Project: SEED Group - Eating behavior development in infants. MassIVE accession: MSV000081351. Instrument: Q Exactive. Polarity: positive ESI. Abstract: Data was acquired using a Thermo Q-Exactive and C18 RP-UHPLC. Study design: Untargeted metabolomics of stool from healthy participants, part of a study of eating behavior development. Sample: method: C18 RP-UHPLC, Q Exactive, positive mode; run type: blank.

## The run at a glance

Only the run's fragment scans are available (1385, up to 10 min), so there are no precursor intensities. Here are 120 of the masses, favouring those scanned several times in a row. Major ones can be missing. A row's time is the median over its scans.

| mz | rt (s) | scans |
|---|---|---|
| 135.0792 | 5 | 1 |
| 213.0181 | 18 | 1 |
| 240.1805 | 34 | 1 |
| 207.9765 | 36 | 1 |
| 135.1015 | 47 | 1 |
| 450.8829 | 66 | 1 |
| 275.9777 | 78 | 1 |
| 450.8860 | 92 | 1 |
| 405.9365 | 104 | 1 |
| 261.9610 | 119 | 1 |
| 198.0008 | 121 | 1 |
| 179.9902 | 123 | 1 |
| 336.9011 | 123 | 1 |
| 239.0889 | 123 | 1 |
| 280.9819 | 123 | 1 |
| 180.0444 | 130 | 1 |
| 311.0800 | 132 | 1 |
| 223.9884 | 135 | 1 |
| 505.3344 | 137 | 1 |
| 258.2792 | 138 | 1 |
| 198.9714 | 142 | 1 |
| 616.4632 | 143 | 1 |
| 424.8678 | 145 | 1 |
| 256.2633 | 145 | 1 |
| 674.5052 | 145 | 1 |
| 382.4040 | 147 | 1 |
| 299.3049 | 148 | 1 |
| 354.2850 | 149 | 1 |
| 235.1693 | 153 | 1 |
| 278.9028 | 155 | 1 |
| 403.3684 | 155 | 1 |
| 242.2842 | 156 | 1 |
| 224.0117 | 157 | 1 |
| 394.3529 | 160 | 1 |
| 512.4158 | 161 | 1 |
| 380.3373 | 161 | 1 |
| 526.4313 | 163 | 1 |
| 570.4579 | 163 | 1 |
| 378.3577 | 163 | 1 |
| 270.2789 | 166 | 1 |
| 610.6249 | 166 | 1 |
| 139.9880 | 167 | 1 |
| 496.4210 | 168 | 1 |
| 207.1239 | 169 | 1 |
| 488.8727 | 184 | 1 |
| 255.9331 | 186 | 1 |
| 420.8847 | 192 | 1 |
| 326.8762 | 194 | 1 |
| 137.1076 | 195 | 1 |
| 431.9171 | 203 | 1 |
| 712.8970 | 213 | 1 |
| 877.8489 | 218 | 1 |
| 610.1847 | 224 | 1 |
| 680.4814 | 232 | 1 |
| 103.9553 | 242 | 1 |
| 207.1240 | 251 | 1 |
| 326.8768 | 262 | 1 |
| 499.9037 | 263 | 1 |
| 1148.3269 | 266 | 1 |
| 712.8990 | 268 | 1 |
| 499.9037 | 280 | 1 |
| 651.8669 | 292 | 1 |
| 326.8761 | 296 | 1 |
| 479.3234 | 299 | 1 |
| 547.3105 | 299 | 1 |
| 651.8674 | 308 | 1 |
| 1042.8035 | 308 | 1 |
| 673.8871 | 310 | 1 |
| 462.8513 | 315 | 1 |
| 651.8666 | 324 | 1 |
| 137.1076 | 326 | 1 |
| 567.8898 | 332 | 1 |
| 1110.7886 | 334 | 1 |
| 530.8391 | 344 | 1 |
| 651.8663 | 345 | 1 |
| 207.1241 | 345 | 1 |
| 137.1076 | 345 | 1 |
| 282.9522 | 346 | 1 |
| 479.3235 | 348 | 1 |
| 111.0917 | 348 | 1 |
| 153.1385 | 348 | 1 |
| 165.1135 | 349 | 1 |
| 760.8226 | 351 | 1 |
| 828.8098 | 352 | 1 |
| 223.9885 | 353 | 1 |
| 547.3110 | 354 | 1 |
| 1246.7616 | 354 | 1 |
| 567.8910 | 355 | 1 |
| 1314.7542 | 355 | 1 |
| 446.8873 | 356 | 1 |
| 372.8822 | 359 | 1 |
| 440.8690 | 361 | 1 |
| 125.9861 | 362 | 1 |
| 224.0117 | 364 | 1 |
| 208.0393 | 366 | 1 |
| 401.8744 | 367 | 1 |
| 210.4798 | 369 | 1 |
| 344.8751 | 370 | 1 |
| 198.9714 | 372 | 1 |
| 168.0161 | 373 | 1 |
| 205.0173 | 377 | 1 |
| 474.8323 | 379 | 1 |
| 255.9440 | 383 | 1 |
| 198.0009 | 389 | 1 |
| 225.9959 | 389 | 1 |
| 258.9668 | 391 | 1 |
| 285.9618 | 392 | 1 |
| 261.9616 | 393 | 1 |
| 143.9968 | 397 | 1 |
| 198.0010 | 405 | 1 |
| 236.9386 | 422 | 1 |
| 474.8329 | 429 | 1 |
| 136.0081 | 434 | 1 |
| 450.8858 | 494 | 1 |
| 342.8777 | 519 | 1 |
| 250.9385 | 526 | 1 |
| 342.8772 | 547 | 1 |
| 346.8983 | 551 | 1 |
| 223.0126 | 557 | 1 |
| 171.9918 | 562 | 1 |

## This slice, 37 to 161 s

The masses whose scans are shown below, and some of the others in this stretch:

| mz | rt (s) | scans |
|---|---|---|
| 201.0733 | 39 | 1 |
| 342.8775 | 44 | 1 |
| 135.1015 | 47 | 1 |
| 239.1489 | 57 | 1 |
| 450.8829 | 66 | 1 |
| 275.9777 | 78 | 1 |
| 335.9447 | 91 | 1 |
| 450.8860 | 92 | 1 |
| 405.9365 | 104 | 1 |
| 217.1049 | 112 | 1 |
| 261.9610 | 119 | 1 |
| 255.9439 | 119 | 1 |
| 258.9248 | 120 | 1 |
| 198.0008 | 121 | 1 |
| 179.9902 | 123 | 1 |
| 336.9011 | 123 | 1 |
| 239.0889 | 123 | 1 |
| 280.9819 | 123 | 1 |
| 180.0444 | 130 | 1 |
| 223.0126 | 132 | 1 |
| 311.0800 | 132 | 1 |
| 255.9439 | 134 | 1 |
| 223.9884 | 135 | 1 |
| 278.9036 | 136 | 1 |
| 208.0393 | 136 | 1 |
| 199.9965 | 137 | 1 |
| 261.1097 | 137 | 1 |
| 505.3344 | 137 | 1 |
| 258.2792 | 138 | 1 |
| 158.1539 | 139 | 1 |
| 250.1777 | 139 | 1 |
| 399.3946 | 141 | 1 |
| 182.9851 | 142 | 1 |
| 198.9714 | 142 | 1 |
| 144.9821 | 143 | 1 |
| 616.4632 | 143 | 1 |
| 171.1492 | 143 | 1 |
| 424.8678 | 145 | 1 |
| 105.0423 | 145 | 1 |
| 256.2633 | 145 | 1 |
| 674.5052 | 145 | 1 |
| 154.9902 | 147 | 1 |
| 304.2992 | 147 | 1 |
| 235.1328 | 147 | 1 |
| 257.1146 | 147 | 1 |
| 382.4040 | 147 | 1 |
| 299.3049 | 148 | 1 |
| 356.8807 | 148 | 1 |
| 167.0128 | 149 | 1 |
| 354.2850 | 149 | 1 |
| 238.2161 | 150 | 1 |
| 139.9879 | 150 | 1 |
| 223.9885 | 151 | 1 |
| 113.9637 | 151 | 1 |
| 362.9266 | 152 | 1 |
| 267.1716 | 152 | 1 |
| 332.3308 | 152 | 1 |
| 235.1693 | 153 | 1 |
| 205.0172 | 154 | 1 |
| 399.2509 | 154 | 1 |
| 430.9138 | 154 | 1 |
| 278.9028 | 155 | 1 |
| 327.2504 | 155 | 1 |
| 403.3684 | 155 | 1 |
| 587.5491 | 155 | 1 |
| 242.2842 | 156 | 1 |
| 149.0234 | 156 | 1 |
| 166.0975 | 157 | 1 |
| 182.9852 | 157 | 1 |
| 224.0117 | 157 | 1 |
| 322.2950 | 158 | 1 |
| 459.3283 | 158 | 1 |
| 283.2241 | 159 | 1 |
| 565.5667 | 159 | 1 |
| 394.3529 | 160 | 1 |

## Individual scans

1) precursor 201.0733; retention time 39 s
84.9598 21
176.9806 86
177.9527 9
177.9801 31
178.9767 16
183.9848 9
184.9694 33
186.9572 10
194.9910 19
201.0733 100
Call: Composition C7H14NaO5+; not identified further. Another ion of the same compound would help confirm this. Some main peaks are unassigned, so the spectrum may be mixed.

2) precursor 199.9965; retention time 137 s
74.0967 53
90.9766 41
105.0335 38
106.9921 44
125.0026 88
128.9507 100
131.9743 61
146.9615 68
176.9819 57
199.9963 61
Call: Reads as inorganic or metal-containing ion. Confidence 0.80.

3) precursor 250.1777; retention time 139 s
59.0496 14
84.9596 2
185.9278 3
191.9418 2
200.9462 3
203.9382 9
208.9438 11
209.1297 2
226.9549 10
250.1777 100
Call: Composition C13H25NNaO2+; not identified further. Another ion of the same compound would help confirm this.

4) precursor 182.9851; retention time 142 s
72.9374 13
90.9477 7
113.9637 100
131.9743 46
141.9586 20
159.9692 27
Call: Reads as inorganic or metal-containing ion. Confidence 0.80.

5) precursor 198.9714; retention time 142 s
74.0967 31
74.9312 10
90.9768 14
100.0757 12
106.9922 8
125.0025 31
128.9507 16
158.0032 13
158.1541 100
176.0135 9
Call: No confident match or formula.

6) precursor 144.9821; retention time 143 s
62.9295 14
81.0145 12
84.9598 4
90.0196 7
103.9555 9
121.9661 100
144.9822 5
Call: Reads as inorganic or metal-containing ion. This scan alone may not settle the call. Confidence 0.78.

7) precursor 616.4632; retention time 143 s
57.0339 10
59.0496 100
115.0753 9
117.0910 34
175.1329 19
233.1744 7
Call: [M+NH4]+ of C30H62O11, probably PPG (10), CC(O)COC(C)COC(C)COC(C)COC(C)COC(C)COC(C)COC(C)COC(C)COC(C)CO. Confidence 0.81. Class: Organooxygen compounds.
Chance of each structure for C30H62O11 [M+NH4]+:
  PPG (10), CC(O)COC(C)COC(C)COC(C)COC(C)COC(C)COC(C)COC(C)COC(C)COC(C)CO (0.81)
  CC(O)COC(C)COC(C)COC(C)COC(C)COCC(C)OCC(C)OCC(C)OCC(C)OCC(C)O (0.06)
  something else (0.13)
Annotated peaks:
  m/z 57.0339 C3H5O+
  m/z 59.0496 C3H7O+
  m/z 115.0753 C6H11O2+
  m/z 117.0910 C6H13O2+
  m/z 175.1329 C9H19O3+
  m/z 233.1744 C12H25O4+

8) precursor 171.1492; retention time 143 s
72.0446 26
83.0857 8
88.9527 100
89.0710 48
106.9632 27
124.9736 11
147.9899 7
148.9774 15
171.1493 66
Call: C9H19N2O+; most likely C9H18N2O as [M+H]+. No structure assigned. Some main peaks are unassigned, so the spectrum may be mixed.

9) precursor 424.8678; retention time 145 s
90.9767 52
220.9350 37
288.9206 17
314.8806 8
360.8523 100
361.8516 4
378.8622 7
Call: Reads as inorganic or metal-containing ion. Confidence 0.80.

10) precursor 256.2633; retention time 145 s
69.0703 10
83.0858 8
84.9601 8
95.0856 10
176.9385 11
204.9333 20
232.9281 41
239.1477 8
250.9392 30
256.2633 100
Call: Best ion formula, uncertain: C16H34NO+.

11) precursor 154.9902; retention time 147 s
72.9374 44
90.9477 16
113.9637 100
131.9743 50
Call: Reads as inorganic or metal-containing ion. Confidence 0.80.

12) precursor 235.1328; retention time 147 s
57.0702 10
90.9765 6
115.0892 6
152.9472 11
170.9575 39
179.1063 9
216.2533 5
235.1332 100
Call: Composition C14H19O3+; not identified further. This scan alone may not settle the call.

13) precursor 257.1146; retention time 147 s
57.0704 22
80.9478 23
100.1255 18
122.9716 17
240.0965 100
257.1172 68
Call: Composition C14H18NaO3+; not identified further. Another ion of the same compound would help confirm this.

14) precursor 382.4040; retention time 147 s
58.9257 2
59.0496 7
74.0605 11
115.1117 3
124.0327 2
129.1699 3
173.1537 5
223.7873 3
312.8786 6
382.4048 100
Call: Best ion formula, uncertain: C25H52NO+.

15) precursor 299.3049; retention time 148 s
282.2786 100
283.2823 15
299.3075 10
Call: Tentatively N-(2-aminoethyl)hexadecanamide, CCCCCCCCCCCCCCCC(=O)NCCN or a related isomer (C18H38N2O, [M+H]+). Confidence 0.60.
Annotated peaks:
  m/z 282.2786 C18H36NO+ (loss of NH3)
  m/z 299.3075 C18H39N2O+ precursor

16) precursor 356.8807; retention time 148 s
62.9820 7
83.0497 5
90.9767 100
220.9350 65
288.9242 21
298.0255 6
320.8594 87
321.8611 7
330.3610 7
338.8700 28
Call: Reads as inorganic or metal-containing ion. Confidence 0.80.

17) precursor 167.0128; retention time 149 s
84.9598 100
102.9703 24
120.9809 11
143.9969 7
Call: Reads as inorganic or metal-containing ion. Confidence 0.80.

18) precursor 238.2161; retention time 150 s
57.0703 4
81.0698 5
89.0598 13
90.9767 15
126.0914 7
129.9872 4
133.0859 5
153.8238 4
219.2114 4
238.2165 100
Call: Best ion formula, uncertain: C15H28NO+. This spectrum alone may not be enough to confirm it.

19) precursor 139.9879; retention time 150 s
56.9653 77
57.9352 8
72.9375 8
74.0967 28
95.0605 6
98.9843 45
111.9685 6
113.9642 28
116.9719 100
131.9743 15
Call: Reads as inorganic or metal-containing ion. This scan alone may not settle the call. Confidence 0.78.

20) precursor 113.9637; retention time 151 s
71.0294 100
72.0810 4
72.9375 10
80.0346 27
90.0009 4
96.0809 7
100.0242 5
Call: Reads as iron adduct ion (FeC2H4NO+). This scan alone may not settle the call. Confidence 0.95.

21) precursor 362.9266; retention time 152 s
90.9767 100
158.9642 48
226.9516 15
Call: Reads as salt cluster ion. Confidence 0.94.

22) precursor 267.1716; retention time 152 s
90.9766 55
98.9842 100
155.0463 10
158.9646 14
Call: Likely Tributyl phosphate, CCCCOP(=O)(OCCCC)OCCCC or a close isomer (C12H27O4P, [M+H]+). Confidence 0.77.
Chance of each structure for C12H27O4P [M+H]+:
  Tributyl phosphate, CCCCOP(=O)(OCCCC)OCCCC (0.38)
  Triisobutyl phosphate, CC(C)COP(=O)(OCC(C)C)OCC(C)C (0.06)
  something else (0.56)
Annotated peaks:
  m/z 98.9842 H4O4P+
  m/z 155.0463 C4H12O4P+

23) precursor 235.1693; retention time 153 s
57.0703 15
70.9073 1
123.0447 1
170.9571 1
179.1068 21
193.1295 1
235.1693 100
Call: [M+H]+ of C15H22O2, probably 3,5-Ditert-butyl-4-hydroxybenzaldehyde, CC(C)(C)c1cc(C=O)cc(C(C)(C)C)c1O. Confidence 0.88.
Chance of each structure for C15H22O2 [M+H]+:
  3,5-Ditert-butyl-4-hydroxybenzaldehyde, CC(C)(C)c1cc(C=O)cc(C(C)(C)C)c1O (0.88)
  3,5-Di-tert-butylsalicylaldehyde, CC(C)(C)c1cc(C=O)c(O)c(C(C)(C)C)c1 (0.06)
  something else (0.06)
Annotated peaks:
  m/z 57.0703 C4H9+ from *C(C)(C)C
  m/z 123.0447 C7H7O2+
  m/z 179.1068 C11H15O2+ from *c1cc(C=O)cc(C(C)(C)C)c1O
  m/z 235.1693 C15H23O2+ precursor

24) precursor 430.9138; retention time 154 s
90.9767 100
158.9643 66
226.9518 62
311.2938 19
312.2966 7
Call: Reads as salt cluster ion. Confidence 0.84.

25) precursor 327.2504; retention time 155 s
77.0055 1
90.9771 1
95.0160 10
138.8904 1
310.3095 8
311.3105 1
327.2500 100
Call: Composition C17H36NaO4+; not identified further. Another ion of the same compound would help confirm this.

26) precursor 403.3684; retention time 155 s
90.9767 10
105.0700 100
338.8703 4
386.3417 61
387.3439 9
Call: Neutral losses: NH3 to 386.3417. Formula candidates: C26H47N2O+, score 0.95. If right, neutral C26H46N2O, [M+H]+. If C26H47N2O+: fragments: 386.3417 C26H44NO+, 105.0700 C8H9+.

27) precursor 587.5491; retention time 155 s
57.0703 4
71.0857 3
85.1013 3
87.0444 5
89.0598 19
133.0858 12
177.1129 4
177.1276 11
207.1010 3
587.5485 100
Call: Tentatively N-[2-(hexadecanoylamino)ethyl]octadecanamide, CCCCCCCCCCCCCCCCCC(=O)NCCNC(=O)CCCCCCCCCCCCCCC or a related isomer (C36H72N2O2, [M+Na]+). Another ion of the same compound would help confirm this. Confidence 0.68.
Annotated peaks:
  m/z 57.0703 C4H9+
  m/z 71.0857 C5H11+
  m/z 85.1013 C6H13+
  m/z 87.0444 C4H7O2+
  m/z 177.1276 C12H17O+
  m/z 587.5485 C36H72N2NaO2+ precursor

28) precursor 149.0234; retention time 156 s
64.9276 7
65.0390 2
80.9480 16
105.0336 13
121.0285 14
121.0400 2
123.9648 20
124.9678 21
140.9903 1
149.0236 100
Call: Best ion formula, uncertain: C8H5O3+.

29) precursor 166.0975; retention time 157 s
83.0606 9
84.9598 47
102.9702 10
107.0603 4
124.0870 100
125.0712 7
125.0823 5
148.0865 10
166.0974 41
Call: C8H12N3O+; most likely C8H11N3O as [M+H]+. No structure assigned. Confidence 0.87.
Chance of each structure for C8H11N3O [M+H]+:
  N-(2,4-diaminophenyl)acetamide, CC(=O)Nc1ccc(N)cc1N (0.08)
  CC(=O)Nc1cnc(C)nc1C (in silico) (0.05)
  N-(2,5-dimethylpyrimidin-4-yl)acetamide, CC(=O)Nc1nc(C)ncc1C (in silico) (0.03)
  something else (0.84)
Annotated peaks:
  m/z 83.0606 C4H7N2+ (loss of C4H5NO)
  m/z 107.0603 C6H7N2+ (loss of C2H5NO)
  m/z 124.0870 C6H10N3+ (loss of C2H2O)
  m/z 125.0712 C6H9N2O+ (loss of C2H3N)
  m/z 148.0865 C8H10N3+ (loss of H2O)
  m/z 166.0974 C8H12N3O+ precursor

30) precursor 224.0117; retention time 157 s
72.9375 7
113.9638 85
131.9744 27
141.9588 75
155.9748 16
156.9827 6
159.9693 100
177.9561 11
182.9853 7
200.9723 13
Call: Reads as inorganic or metal-containing ion. Confidence 0.80.

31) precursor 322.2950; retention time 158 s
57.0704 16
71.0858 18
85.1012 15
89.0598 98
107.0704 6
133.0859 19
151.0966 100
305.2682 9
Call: Tentatively 2-[2-(2-undecoxyethoxy)ethoxy]ethanol, CCCCCCCCCCCOCCOCCOCCO or a related isomer (C17H36O4, [M+NH4]+). Confidence 0.53. Class: Organooxygen compounds.
Chance of each structure for C17H36O4 [M+NH4]+:
  2-[2-(2-undecoxyethoxy)ethoxy]ethanol, CCCCCCCCCCCOCCOCCOCCO (0.42)
  something else (0.58)
Annotated peaks:
  m/z 57.0704 C4H9+
  m/z 71.0858 C5H11+
  m/z 85.1012 C6H13+
  m/z 107.0704 C4H11O3+
  m/z 151.0966 C6H15O4+
  m/z 305.2682 C17H37O4+ (loss of NH3)

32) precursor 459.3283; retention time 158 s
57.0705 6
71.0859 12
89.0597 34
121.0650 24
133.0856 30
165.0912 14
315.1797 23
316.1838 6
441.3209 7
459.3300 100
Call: Formula candidates: C23H48NaO7+, score 0.65. If right, neutral C23H48O7, [M+Na]+. If C23H48NaO7+: assigned product ions: 441.3209 C23H46NaO6+, 165.0912 C10H13O2+, 133.0856 C6H13O3+, 121.0650 C8H9O+, 89.0597 C4H9O2+, 71.0859 C5H11+, 57.0705 C4H9+.

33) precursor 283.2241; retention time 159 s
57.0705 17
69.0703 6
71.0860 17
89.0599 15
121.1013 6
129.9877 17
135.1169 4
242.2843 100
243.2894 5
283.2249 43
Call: No annotation.

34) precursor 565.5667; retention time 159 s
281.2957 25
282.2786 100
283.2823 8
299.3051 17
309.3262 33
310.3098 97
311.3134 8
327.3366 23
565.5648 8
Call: Elutes with scan 27, and the two masses fit one molecule, C36H72N2O2, as [M+Na]+ there and [M+H]+ here. Tentatively N-[2-(hexadecanoylamino)ethyl]octadecanamide, CCCCCCCCCCCCCCCCCC(=O)NCCNC(=O)CCCCCCCCCCCCCCC or a related isomer (C36H72N2O2, [M+H]+). Confidence 0.52. Class: Fatty Acyls.
Chance of each structure for C36H72N2O2 [M+H]+:
  N-[2-(hexadecanoylamino)ethyl]octadecanamide, CCCCCCCCCCCCCCCCCC(=O)NCCNC(=O)CCCCCCCCCCCCCCC (0.43)
  something else (0.57)
Annotated peaks:
  m/z 281.2957 C18H37N2+
  m/z 282.2786 C18H36NO+
  m/z 299.3051 C18H39N2O+
  m/z 309.3262 C20H41N2+
  m/z 310.3098 C20H40NO+
  m/z 327.3366 C20H43N2O+
  m/z 565.5648 C36H73N2O2+ precursor

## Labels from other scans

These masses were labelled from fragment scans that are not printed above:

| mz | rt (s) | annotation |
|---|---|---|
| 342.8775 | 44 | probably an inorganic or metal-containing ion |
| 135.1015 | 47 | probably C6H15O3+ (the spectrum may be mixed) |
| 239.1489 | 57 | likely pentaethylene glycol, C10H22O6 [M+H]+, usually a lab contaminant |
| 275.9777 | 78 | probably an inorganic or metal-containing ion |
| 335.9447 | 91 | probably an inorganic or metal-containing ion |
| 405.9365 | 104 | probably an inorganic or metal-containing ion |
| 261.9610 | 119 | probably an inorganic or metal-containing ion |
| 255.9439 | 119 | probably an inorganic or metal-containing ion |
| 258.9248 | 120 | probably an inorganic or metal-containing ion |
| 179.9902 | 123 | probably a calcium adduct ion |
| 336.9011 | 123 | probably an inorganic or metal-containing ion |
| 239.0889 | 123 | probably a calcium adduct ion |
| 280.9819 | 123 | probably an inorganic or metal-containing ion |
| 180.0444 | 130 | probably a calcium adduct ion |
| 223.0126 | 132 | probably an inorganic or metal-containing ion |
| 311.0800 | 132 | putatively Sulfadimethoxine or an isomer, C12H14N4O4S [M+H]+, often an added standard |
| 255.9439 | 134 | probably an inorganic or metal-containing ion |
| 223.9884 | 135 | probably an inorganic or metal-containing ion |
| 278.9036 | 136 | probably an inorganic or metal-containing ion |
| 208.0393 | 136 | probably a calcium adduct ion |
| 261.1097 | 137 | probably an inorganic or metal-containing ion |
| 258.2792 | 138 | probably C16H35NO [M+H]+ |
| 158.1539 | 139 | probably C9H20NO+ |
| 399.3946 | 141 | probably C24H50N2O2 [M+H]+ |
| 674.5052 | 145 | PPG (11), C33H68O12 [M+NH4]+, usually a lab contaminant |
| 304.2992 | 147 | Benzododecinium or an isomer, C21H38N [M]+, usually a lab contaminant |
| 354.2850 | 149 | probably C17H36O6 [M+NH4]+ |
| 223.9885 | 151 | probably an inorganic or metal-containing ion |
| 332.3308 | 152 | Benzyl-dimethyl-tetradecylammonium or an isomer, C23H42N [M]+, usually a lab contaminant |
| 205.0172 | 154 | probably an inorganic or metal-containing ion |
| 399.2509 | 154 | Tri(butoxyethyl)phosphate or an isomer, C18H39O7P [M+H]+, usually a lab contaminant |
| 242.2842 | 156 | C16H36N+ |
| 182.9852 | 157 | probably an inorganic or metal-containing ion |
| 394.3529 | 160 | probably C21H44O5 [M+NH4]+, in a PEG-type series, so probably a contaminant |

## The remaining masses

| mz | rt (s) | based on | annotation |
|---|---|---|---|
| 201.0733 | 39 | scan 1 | probably C7H14NaO5+ (the spectrum may be mixed) |
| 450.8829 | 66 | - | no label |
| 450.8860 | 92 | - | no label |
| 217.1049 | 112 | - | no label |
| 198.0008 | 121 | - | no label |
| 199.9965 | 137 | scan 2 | probably an inorganic or metal-containing ion |
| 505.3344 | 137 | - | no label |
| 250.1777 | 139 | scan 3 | probably C13H25NNaO2+ |
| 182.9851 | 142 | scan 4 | probably an inorganic or metal-containing ion |
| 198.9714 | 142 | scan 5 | no label |
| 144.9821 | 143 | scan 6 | probably an inorganic or metal-containing ion |
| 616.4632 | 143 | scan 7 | likely PPG (10), C30H62O11 [M+NH4]+, usually a lab contaminant |
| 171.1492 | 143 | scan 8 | probably C9H18N2O [M+H]+ (the spectrum may be mixed) |
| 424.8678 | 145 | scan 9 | probably an inorganic or metal-containing ion |
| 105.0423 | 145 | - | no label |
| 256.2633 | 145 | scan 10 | tentatively C16H34NO+ |
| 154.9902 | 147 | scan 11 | probably an inorganic or metal-containing ion |
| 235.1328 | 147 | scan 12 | probably C14H19O3+ |
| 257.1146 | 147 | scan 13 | probably C14H18NaO3+ |
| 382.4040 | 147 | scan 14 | tentatively C25H52NO+ |
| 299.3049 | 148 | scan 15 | tentatively N-(2-aminoethyl)hexadecanamide or an isomer, C18H38N2O [M+H]+, usually a lab contaminant |
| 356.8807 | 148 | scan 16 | probably an inorganic or metal-containing ion |
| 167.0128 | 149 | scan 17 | probably an inorganic or metal-containing ion |
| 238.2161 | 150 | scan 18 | tentatively C15H28NO+ |
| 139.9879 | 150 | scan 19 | probably an inorganic or metal-containing ion |
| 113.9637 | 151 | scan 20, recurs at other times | probably an iron adduct ion (perhaps background, or a peak's tail) |
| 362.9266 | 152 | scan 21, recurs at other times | probably a salt cluster ion (perhaps background, or a peak's tail) |
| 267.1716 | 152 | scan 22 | likely Tributyl phosphate or an isomer, C12H27O4P [M+H]+, usually a lab contaminant |
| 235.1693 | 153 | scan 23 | likely 3,5-Ditert-butyl-4-hydroxybenzaldehyde, C15H22O2 [M+H]+, usually a lab contaminant |
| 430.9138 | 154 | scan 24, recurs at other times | probably a salt cluster ion (perhaps background, or a peak's tail) |
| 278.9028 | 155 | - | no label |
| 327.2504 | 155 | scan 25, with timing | probably [M+Na]+ of the molecule that gives 322.2950 (tentatively 2-[2-(2-undecoxyethoxy)ethoxy]ethanol or an isomer), usually a lab contaminant |
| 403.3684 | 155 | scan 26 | no label |
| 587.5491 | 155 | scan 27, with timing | probably [M+Na]+ of the molecule that gives 565.5667 (tentatively N-[2-(hexadecanoylamino)ethyl]octadecanamide or an isomer), usually a lab contaminant |
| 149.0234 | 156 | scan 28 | tentatively C8H5O3+ |
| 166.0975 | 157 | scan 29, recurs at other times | probably C8H11N3O [M+H]+ (perhaps background, or a peak's tail) |
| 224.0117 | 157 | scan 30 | probably an inorganic or metal-containing ion |
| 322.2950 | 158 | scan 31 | tentatively 2-[2-(2-undecoxyethoxy)ethoxy]ethanol or an isomer, C17H36O4 [M+NH4]+, usually a lab contaminant |
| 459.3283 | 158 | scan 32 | no label |
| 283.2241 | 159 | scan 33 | no label |
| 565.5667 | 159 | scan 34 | tentatively N-[2-(hexadecanoylamino)ethyl]octadecanamide or an isomer, C36H72N2O2 [M+H]+, usually a lab contaminant |

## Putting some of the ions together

- At 158 s, 2 masses probably come from one molecule, tentatively 2-[2-(2-undecoxyethoxy)ethoxy]ethanol or an isomer (C17H36O4), usually a lab contaminant: 322.2950 [M+NH4]+ and 327.2504 [M+Na]+.
- At 159 s, 2 masses probably come from one molecule, tentatively N-[2-(hexadecanoylamino)ethyl]octadecanamide or an isomer (C36H72N2O2), usually a lab contaminant: 565.5667 [M+H]+ and 587.5491 [M+Na]+.